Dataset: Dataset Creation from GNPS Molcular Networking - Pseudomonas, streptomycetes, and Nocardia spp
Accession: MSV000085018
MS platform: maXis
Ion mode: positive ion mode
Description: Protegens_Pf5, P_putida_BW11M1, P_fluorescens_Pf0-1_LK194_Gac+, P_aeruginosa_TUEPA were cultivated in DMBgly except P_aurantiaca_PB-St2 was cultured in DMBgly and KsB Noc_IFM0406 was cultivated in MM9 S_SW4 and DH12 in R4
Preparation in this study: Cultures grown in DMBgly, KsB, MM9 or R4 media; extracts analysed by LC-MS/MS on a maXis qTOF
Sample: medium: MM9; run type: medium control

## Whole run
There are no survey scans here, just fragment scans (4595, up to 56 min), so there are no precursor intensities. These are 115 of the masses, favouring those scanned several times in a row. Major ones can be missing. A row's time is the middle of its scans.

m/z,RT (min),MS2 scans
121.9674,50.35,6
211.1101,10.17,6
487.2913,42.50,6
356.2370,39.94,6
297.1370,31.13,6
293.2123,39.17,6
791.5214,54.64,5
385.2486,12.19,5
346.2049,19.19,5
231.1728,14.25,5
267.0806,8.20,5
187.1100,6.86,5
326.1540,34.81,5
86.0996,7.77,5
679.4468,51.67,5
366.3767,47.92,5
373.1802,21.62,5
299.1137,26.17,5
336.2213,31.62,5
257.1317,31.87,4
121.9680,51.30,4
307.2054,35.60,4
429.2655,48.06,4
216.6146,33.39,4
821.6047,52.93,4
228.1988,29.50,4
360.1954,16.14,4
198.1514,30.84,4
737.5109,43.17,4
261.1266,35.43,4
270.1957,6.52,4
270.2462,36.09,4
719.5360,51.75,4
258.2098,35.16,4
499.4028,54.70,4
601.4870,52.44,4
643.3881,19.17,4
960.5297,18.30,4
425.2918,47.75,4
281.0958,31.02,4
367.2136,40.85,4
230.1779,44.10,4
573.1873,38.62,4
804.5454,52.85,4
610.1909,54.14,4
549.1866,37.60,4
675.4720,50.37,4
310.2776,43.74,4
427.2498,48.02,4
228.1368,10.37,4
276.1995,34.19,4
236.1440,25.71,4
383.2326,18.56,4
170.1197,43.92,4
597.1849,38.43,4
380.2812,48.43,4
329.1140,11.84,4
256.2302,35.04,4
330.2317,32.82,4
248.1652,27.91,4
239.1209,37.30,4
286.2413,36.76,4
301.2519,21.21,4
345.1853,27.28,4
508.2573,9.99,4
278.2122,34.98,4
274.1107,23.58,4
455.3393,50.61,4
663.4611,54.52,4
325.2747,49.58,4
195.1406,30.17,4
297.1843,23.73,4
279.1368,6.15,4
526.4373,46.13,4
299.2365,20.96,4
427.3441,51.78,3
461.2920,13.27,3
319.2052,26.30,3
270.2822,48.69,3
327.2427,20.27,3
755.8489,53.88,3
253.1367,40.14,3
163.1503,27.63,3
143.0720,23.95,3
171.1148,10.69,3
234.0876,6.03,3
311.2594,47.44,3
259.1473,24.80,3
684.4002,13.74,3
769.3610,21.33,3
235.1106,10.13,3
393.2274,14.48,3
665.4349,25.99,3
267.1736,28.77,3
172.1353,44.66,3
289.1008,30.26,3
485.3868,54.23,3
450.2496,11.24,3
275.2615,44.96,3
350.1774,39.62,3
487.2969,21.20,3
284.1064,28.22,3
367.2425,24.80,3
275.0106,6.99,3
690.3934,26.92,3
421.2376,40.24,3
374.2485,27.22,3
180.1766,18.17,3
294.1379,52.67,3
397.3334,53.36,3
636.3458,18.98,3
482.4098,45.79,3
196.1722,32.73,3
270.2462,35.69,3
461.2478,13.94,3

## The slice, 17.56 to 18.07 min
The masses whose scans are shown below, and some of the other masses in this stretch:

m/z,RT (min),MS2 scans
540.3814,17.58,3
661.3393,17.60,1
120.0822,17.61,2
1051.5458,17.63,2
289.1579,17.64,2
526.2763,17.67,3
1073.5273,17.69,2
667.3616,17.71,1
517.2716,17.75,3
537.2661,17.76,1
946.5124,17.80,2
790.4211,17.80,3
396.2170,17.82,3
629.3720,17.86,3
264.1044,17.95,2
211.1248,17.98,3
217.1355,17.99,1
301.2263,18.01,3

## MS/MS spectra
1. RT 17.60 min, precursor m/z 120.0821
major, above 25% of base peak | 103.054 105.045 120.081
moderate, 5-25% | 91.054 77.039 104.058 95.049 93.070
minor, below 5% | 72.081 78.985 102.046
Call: The ion is C8H10N+. Estimated probability 1.00.
Assigned peaks:
- 77.039 C6H5+ loss of C2H5N
- 91.054 C7H7+ loss of CH3N
- 93.070 C7H9+ loss of HCN
- 103.054 C8H7+ loss of NH3
- 120.081 C8H10N+ (precursor)

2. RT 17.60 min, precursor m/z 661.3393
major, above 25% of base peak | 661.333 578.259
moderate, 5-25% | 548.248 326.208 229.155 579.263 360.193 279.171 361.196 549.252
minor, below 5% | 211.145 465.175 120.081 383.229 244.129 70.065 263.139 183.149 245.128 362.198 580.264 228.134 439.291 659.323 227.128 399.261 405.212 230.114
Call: Ion C33H46N6NaO7+, likely [M+Na]+ of C33H46N6O7; structure open. Another ion of the same compound would help confirm this. Estimated probability 0.71.
Assigned peaks:
- 70.065 C4H8N+
- 120.081 C8H10N+
- 183.149 C10H19N2O+
- 211.145 C11H19N2O2+
- 227.128 C12H19O4+
- 229.155 C11H21N2O3+
- 230.114 C9H16N3O4+
- 244.129 C10H18N3O4+
- 245.128 C14H17N2O2+
- 263.139 C14H19N2O3+
- 279.171 C15H23N2O3+
- 326.208 C16H28N3O4+
- 383.229 C18H31N4O5+
- 405.212 C18H30N4NaO5+
- 465.175 C22H26N4NaO6+ loss of C11H20N2O
- 548.248 C27H35N5NaO6+ loss of C6H11NO
- 661.333 C33H46N6NaO7+ (precursor)

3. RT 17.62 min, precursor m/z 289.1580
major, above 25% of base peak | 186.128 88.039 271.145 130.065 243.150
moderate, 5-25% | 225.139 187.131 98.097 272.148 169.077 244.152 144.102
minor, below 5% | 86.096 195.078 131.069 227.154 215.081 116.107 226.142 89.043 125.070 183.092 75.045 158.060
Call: Ion C16H21N2O3+, likely [M+H]+ of C16H20N2O3; structure open. Estimated probability 0.97.
Structure candidates for C16H20N2O3 [M+H]+, most likely first:
- 0.17 CC(C)CC(NCC(=O)c1c[nH]c2ccccc12)C(=O)O (in silico)
- 0.83 other
Assigned peaks:
- 86.096 C5H12N+
- 88.039 C3H6NO2+
- 98.097 C6H12N+ loss of C10H9NO3
- 130.065 C9H8N+ loss of C7H13NO3
- 144.102 C7H14NO2+ loss of C9H7NO
- 169.077 C11H9N2+ loss of C5H12O3
- 186.128 C13H16N+ loss of C3H5NO3
- 225.139 C15H17N2+ loss of CH2O2 + H2O
- 243.150 C15H19N2O+ loss of CH2O2
- 271.145 C16H19N2O2+ loss of H2O

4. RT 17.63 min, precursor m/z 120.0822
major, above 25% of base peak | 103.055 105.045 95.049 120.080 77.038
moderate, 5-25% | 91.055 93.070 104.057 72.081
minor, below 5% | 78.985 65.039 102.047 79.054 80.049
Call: The ion is C8H10N+. Estimated probability 1.00.
Assigned peaks:
- 65.039 C5H5+ loss of C3H5N
- 77.038 C6H5+ loss of C2H5N
- 91.055 C7H7+ loss of CH3N
- 93.070 C7H9+ loss of HCN
- 103.055 C8H7+ loss of NH3
- 120.080 C8H10N+ (precursor)

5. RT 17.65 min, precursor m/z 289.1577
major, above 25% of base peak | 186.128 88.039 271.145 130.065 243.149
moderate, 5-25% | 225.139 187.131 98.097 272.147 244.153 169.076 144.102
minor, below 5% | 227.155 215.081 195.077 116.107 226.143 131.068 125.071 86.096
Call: Ion C16H21N2O3+, likely [M+H]+ of C16H20N2O3; structure open. Estimated probability 0.97.
Structure candidates for C16H20N2O3 [M+H]+, most likely first:
- 0.17 CC(C)CC(NCC(=O)c1c[nH]c2ccccc12)C(=O)O (in silico)
- 0.83 other
Assigned peaks:
- 88.039 C3H6NO2+
- 98.097 C6H12N+ loss of C10H9NO3
- 130.065 C9H8N+ loss of C7H13NO3
- 144.102 C7H14NO2+ loss of C9H7NO
- 169.076 C11H9N2+ loss of C5H12O3
- 186.128 C13H16N+ loss of C3H5NO3
- 225.139 C15H17N2+ loss of CH2O2 + H2O
- 227.155 C15H19N2+ loss of CH2O3
- 243.149 C15H19N2O+ loss of CH2O2
- 271.145 C16H19N2O2+ loss of H2O

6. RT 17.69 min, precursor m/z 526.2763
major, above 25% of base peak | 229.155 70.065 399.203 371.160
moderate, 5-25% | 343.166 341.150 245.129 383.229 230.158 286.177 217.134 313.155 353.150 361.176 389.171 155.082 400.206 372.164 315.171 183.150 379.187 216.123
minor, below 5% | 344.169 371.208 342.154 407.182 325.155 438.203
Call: Low-mass fragments fit 155.082 C7H11N2O2+, 70.065 C4H8N+. Possible markers: 70.065 (proline immonium).

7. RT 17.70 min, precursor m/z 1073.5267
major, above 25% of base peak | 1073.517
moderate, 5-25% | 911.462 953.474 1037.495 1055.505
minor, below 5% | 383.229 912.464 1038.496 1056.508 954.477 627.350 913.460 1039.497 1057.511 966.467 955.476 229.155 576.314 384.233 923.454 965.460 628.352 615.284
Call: Losses from the precursor: H2O to 1055.505, 2 H2O to 1037.495, C6H10O5 to 911.462.

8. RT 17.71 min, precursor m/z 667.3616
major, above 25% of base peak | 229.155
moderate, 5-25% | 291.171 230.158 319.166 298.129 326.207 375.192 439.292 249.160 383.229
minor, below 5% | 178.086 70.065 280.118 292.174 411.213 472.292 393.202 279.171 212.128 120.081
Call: Tentative composition C32H51N4O11+. Estimated probability 0.62.
Assigned peaks:
- 70.065 C4H8N+
- 178.086 C10H12NO2+
- 229.155 C11H21N2O3+
- 249.160 C14H21N2O2+
- 280.118 C14H18NO5+
- 291.171 C16H23N2O3+
- 298.129 C14H20NO6+
- 319.166 C17H23N2O4+
- 326.207 C16H28N3O4+
- 375.192 C20H27N2O5+

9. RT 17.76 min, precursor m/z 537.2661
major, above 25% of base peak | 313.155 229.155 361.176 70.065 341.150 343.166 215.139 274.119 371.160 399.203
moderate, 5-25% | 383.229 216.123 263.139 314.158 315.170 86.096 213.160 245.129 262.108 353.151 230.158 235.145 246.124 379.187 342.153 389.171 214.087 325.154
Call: Low-mass fragments fit 86.096 C5H12N+, 70.065 C4H8N+. Possible markers: 86.096 (leucine or isoleucine immonium), 70.065 (proline immonium).

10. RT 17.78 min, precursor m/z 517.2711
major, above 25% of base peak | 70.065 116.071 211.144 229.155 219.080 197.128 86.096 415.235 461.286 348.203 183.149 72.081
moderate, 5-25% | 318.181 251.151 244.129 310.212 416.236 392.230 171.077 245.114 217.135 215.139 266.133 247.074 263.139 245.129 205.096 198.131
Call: Low-mass fragments fit 171.077 C7H11N2O3+, 116.071 C5H10NO2+, 86.096 C5H12N+, 72.081 C4H10N+, 70.065 C4H8N+. Possible markers: 86.096 (leucine or isoleucine immonium), 70.065 (proline immonium). Tentative formulas, best first: C26H37N4O7+ 0.16.

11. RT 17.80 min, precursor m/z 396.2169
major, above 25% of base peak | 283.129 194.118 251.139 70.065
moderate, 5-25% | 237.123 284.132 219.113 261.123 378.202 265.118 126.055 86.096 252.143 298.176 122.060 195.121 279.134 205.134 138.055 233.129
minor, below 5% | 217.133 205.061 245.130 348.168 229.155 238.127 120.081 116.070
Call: Ion C19H30N3O6+, likely [M+H]+ of C19H29N3O6; structure open. Estimated probability 0.74.
Assigned peaks:
- 70.065 C4H8N+
- 86.096 C5H12N+
- 122.060 C7H8NO+
- 126.055 C6H8NO2+
- 138.055 C7H8NO2+
- 194.118 C11H16NO2+
- 205.061 C10H9N2O3+ loss of C9H21NO3
- 205.134 C12H17N2O+ loss of C7H13NO5
- 217.133 C13H17N2O+ loss of C6H13NO5
- 219.113 C12H15N2O2+ loss of C7H15NO4
- 233.129 C13H17N2O2+ loss of C6H13NO4
- 237.123 C12H17N2O3+ loss of C7H13NO3
- 245.130 C14H17N2O2+ loss of C5H13NO4
- 251.139 C13H19N2O3+ loss of C6H11NO3
- 261.123 C14H17N2O3+ loss of C5H13NO3
- 265.118 C13H17N2O4+ loss of C6H13NO2
- 279.134 C14H19N2O4+ loss of C5H11NO2
- 283.129 C13H19N2O5+ loss of C6H11NO
- 298.176 C14H24N3O4+ loss of C5H6O2
- 378.202 C19H28N3O5+ loss of H2O

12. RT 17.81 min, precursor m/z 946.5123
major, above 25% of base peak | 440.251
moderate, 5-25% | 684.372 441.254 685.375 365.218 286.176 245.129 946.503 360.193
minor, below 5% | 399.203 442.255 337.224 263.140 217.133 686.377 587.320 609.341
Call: Ion C48H68N9O11+, likely [M+H]+ of C48H67N9O11; structure open. Estimated probability 0.78.
Assigned peaks:
- 245.129 C14H17N2O2+
- 286.176 C13H24N3O4+
- 946.503 C48H68N9O11+ (precursor)

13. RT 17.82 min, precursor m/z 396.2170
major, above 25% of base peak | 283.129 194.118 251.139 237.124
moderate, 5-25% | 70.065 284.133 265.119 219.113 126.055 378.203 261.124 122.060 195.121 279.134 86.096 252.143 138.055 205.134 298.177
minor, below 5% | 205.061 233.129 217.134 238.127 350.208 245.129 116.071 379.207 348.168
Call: Ion C19H30N3O6+, likely [M+H]+ of C19H29N3O6; structure open. Estimated probability 0.75.
Assigned peaks:
- 70.065 C4H8N+
- 86.096 C5H12N+
- 122.060 C7H8NO+
- 126.055 C6H8NO2+
- 138.055 C7H8NO2+
- 194.118 C11H16NO2+
- 205.061 C10H9N2O3+ loss of C9H21NO3
- 205.134 C12H17N2O+ loss of C7H13NO5
- 219.113 C12H15N2O2+ loss of C7H15NO4
- 233.129 C13H17N2O2+ loss of C6H13NO4
- 237.124 C12H17N2O3+ loss of C7H13NO3
- 251.139 C13H19N2O3+ loss of C6H11NO3
- 261.124 C14H17N2O3+ loss of C5H13NO3
- 265.119 C13H17N2O4+ loss of C6H13NO2
- 279.134 C14H19N2O4+ loss of C5H11NO2
- 283.129 C13H19N2O5+ loss of C6H11NO
- 298.177 C14H24N3O4+ loss of C5H6O2
- 378.203 C19H28N3O5+ loss of H2O

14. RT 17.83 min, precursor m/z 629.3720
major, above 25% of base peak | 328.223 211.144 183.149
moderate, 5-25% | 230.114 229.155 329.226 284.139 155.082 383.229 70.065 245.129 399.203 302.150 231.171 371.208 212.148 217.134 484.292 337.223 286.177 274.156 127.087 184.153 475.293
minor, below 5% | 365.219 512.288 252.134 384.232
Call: Tentatively CCC(C)C(NC(=O)C1CCCN1C(=O)C(Cc1ccccc1)NC(=O)C1CCCN1C(=O)CN)C(=O)NC(C(=O)O)C(C)C or a related isomer (C32H48N6O7, [M+H]+). Estimated probability 0.52.
Structure candidates for C32H48N6O7 [M+H]+, most likely first:
- 0.42 CCC(C)C(NC(=O)C1CCCN1C(=O)C(Cc1ccccc1)NC(=O)C1CCCN1C(=O)CN)C(=O)NC(C(=O)O)C(C)C
- 0.07 CC(C)CC(NC(=O)C1CCCN1C(=O)C(Cc1ccccc1)NC(=O)C1CCCN1C(=O)CN)C(=O)NC(C(=O)O)C(C)C (in silico)
- 0.51 other
Assigned peaks:
- 70.065 C4H8N+
- 127.087 C6H11N2O+
- 155.082 C7H11N2O2+
- 183.149 C10H19N2O+
- 211.144 C11H19N2O2+
- 217.134 C13H17N2O+
- 229.155 C11H21N2O3+
- 230.114 C9H16N3O4+
- 231.171 C11H23N2O3+
- 245.129 C14H17N2O2+
- 252.134 C12H18N3O3+
- 274.156 C15H20N3O2+
- 284.139 C16H18N3O2+
- 286.177 C13H24N3O4+
- 302.150 C16H20N3O3+
- 328.223 C16H30N3O4+
- 365.219 C18H29N4O4+
- 383.229 C18H31N4O5+
- 399.203 C21H27N4O4+
- 475.293 C25H39N4O5+ loss of C7H10N2O2
- 484.292 C26H38N5O4+ loss of C6H11NO3
- 512.288 C27H38N5O5+ loss of C5H11NO2

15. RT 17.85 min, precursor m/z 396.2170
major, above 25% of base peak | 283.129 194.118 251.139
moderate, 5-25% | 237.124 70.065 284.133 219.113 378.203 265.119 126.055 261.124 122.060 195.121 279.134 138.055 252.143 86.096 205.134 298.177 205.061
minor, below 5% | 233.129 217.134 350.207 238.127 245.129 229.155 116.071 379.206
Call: Ion C19H30N3O6+, likely [M+H]+ of C19H29N3O6; structure open. Estimated probability 0.75.
Assigned peaks:
- 70.065 C4H8N+
- 86.096 C5H12N+
- 122.060 C7H8NO+
- 126.055 C6H8NO2+
- 138.055 C7H8NO2+
- 194.118 C11H16NO2+
- 205.061 C10H9N2O3+ loss of C9H21NO3
- 205.134 C12H17N2O+ loss of C7H13NO5
- 219.113 C12H15N2O2+ loss of C7H15NO4
- 233.129 C13H17N2O2+ loss of C6H13NO4
- 237.124 C12H17N2O3+ loss of C7H13NO3
- 251.139 C13H19N2O3+ loss of C6H11NO3
- 261.124 C14H17N2O3+ loss of C5H13NO3
- 265.119 C13H17N2O4+ loss of C6H13NO2
- 279.134 C14H19N2O4+ loss of C5H11NO2
- 283.129 C13H19N2O5+ loss of C6H11NO
- 298.177 C14H24N3O4+ loss of C5H6O2
- 378.203 C19H28N3O5+ loss of H2O

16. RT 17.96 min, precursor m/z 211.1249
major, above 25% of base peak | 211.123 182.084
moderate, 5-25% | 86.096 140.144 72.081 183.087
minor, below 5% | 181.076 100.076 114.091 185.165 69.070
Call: Ion C14H15N2+, likely [M+H]+ of C14H14N2; structure open. Estimated probability 0.99.
Structure candidates for C14H14N2 [M+H]+, most likely first:
- 0.33 1-propyl-9H-pyrido[3,4-b]indole, CCCc1nccc2c1[nH]c1ccccc12
- 0.13 3-Amino-9-ethylcarbazole, CCn1c2ccccc2c2cc(N)ccc21
- 0.54 other
Assigned peaks:
- 72.081 C4H10N+ loss of C10H5N
- 181.076 C12H9N2+ loss of C2H6
- 182.084 C12H10N2+•
- 211.123 C14H15N2+ (precursor)

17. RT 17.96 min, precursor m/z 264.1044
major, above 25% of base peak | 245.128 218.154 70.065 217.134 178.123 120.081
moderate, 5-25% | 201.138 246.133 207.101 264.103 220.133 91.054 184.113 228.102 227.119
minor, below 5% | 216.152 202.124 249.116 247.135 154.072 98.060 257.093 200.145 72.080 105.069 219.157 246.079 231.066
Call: Low-mass fragments fit 120.081 C8H10N+, 91.054 C7H7+, 70.065 C4H8N+. Possible markers: 120.081 (phenylalanine immonium), 70.065 (proline immonium).

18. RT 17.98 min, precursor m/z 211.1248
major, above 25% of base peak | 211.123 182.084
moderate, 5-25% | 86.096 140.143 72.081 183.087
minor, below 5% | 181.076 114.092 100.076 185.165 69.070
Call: Ion C14H15N2+, likely [M+H]+ of C14H14N2; structure open. Estimated probability 0.99.
Structure candidates for C14H14N2 [M+H]+, most likely first:
- 0.33 1-propyl-9H-pyrido[3,4-b]indole, CCCc1nccc2c1[nH]c1ccccc12
- 0.13 3-Amino-9-ethylcarbazole, CCn1c2ccccc2c2cc(N)ccc21
- 0.54 other
Assigned peaks:
- 72.081 C4H10N+ loss of C10H5N
- 181.076 C12H9N2+ loss of C2H6
- 182.084 C12H10N2+•
- 211.123 C14H15N2+ (precursor)

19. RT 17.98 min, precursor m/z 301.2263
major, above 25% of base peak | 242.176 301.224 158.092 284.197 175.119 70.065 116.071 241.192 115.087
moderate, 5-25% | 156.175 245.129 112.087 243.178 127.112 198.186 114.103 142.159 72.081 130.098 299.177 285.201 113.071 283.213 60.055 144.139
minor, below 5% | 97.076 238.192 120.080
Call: Ion C14H29N4O3+, likely [M+H]+ of C14H28N4O3; structure open. Estimated probability 0.95.
Assigned peaks:
- 70.065 C4H8N+
- 72.081 C4H10N+
- 97.076 C5H9N2+
- 112.087 C5H10N3+ loss of C9H19NO3
- 113.071 C5H9N2O+ loss of C9H20N2O2
- 114.103 C5H12N3+ loss of C9H17NO3
- 115.087 C5H11N2O+ loss of C9H18N2O2
- 116.071 C5H10NO2+ loss of C9H19N3O
- 120.080 C8H10N+
- 127.112 C8H15O+ loss of C6H14N4O2
- 130.098 C5H12N3O+ loss of C9H17NO2
- 142.159 C9H20N+ loss of C5H9N3O3
- 144.139 C8H18NO+ loss of C6H11N3O2
- 156.175 C10H22N+ loss of C4H7N3O3
- 158.092 C6H12N3O2+ loss of C8H17NO
- 175.119 C6H15N4O2+ loss of C8H14O
- 198.186 C12H24NO+ loss of C2H5N3O2
- 238.192 C13H24N3O+ loss of CH5NO2
- 241.192 C13H25N2O2+ loss of CH4N2O
- 242.176 C13H24NO3+ loss of CH5N3
- 283.213 C14H27N4O2+ loss of H2O
- 284.197 C14H26N3O3+ loss of NH3
- 301.224 C14H29N4O3+ (precursor)

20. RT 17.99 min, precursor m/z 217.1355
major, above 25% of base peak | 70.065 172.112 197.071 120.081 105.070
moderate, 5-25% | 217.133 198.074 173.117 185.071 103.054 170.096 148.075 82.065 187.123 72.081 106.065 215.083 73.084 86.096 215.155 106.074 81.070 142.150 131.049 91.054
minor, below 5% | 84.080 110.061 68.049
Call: Ion C13H17N2O+, likely [M+H]+ of C13H16N2O; structure open. Estimated probability 0.73.
Assigned peaks:
- 70.065 C4H8N+ loss of C9H9NO
- 72.081 C4H10N+ loss of C9H7NO
- 81.070 C6H9+ loss of C7H8N2O
- 82.065 C5H8N+ loss of C8H9NO
- 84.080 C5H10N+ loss of C8H7NO
- 86.096 C5H12N+ loss of C8H5NO
- 91.054 C7H7+ loss of C6H10N2O
- 103.054 C8H7+ loss of C5H10N2O
- 105.070 C8H9+ loss of C5H8N2O
- 106.065 C7H8N+ loss of C6H9NO
- 120.081 C8H10N+ loss of C5H7NO
- 131.049 C9H7O+ loss of C4H10N2
- 170.096 C12H12N+ loss of CH5NO
- 172.112 C12H14N+ loss of CH3NO
- 187.123 C12H15N2+ loss of CH2O
- 217.133 C13H17N2O+ (precursor)

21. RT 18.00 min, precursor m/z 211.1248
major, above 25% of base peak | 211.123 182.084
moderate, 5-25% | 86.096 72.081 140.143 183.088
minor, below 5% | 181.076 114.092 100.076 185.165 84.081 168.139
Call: Ion C14H15N2+, likely [M+H]+ of C14H14N2; structure open. Estimated probability 0.99.
Structure candidates for C14H14N2 [M+H]+, most likely first:
- 0.33 1-propyl-9H-pyrido[3,4-b]indole, CCCc1nccc2c1[nH]c1ccccc12
- 0.13 3-Amino-9-ethylcarbazole, CCn1c2ccccc2c2cc(N)ccc21
- 0.54 other
Assigned peaks:
- 72.081 C4H10N+ loss of C10H5N
- 181.076 C12H9N2+ loss of C2H6
- 182.084 C12H10N2+•
- 211.123 C14H15N2+ (precursor)

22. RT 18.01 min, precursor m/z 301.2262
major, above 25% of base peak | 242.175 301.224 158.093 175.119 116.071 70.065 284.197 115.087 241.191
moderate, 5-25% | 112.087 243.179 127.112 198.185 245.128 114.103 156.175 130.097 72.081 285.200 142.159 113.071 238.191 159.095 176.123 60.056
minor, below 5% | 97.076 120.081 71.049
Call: Ion C14H29N4O3+, likely [M+H]+ of C14H28N4O3; structure open. Estimated probability 0.96.
Assigned peaks:
- 70.065 C4H8N+
- 71.049 C4H7O+
- 72.081 C4H10N+
- 97.076 C5H9N2+
- 112.087 C5H10N3+ loss of C9H19NO3
- 113.071 C5H9N2O+ loss of C9H20N2O2
- 114.103 C5H12N3+ loss of C9H17NO3
- 115.087 C5H11N2O+ loss of C9H18N2O2
- 116.071 C5H10NO2+ loss of C9H19N3O
- 120.081 C8H10N+
- 127.112 C8H15O+ loss of C6H14N4O2
- 130.097 C5H12N3O+ loss of C9H17NO2
- 142.159 C9H20N+ loss of C5H9N3O3
- 156.175 C10H22N+ loss of C4H7N3O3
- 158.093 C6H12N3O2+ loss of C8H17NO
- 175.119 C6H15N4O2+ loss of C8H14O
- 198.185 C12H24NO+ loss of C2H5N3O2
- 238.191 C13H24N3O+ loss of CH5NO2
- 241.191 C13H25N2O2+ loss of CH4N2O
- 242.175 C13H24NO3+ loss of CH5N3
- 284.197 C14H26N3O3+ loss of NH3
- 301.224 C14H29N4O3+ (precursor)

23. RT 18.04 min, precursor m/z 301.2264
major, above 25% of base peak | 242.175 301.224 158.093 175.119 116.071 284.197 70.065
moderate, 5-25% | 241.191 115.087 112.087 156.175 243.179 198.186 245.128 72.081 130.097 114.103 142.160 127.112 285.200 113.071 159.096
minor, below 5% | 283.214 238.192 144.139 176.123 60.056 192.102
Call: Ion C14H29N4O3+, likely [M+H]+ of C14H28N4O3; structure open. Estimated probability 0.96.
Assigned peaks:
- 70.065 C4H8N+
- 72.081 C4H10N+
- 112.087 C5H10N3+ loss of C9H19NO3
- 113.071 C5H9N2O+ loss of C9H20N2O2
- 114.103 C5H12N3+ loss of C9H17NO3
- 115.087 C5H11N2O+ loss of C9H18N2O2
- 116.071 C5H10NO2+ loss of C9H19N3O
- 127.112 C8H15O+ loss of C6H14N4O2
- 130.097 C5H12N3O+ loss of C9H17NO2
- 142.160 C9H20N+ loss of C5H9N3O3
- 144.139 C8H18NO+ loss of C6H11N3O2
- 156.175 C10H22N+ loss of C4H7N3O3
- 158.093 C6H12N3O2+ loss of C8H17NO
- 175.119 C6H15N4O2+ loss of C8H14O
- 198.186 C12H24NO+ loss of C2H5N3O2
- 238.192 C13H24N3O+ loss of CH5NO2
- 241.191 C13H25N2O2+ loss of CH4N2O
- 242.175 C13H24NO3+ loss of CH5N3
- 283.214 C14H27N4O2+ loss of H2O
- 284.197 C14H26N3O3+ loss of NH3
- 301.224 C14H29N4O3+ (precursor)

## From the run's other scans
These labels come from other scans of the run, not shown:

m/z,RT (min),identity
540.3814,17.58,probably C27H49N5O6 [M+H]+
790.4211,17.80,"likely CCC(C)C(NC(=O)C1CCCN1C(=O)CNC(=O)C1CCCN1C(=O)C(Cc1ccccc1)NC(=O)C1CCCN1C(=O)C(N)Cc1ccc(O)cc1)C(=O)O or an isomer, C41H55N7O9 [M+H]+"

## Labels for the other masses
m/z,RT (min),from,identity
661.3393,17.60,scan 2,probably C33H46N6O7 [M+Na]+
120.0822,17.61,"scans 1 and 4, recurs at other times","C8H10N+ (perhaps background, or a peak's tail)"
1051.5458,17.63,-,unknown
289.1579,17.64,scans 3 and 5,probably C16H20N2O3 [M+H]+
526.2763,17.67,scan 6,unknown
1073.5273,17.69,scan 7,unknown
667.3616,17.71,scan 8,tentatively C32H51N4O11+
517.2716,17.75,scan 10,unknown
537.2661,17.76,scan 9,unknown
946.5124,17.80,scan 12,probably C48H67N9O11 [M+H]+
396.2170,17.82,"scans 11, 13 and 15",probably C19H29N3O6 [M+H]+
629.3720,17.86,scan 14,"tentatively CCC(C)C(NC(=O)C1CCCN1C(=O)C(Cc1ccccc1)NC(=O)C1CCCN1C(=O)CN)C(=O)NC(C(=O)O)C(C)C or an isomer, C32H48N6O7 [M+H]+"
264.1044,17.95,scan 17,unknown
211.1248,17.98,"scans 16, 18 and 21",probably C14H14N2 [M+H]+
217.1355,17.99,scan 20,probably C13H16N2O [M+H]+
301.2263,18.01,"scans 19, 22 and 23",probably C14H28N4O3 [M+H]+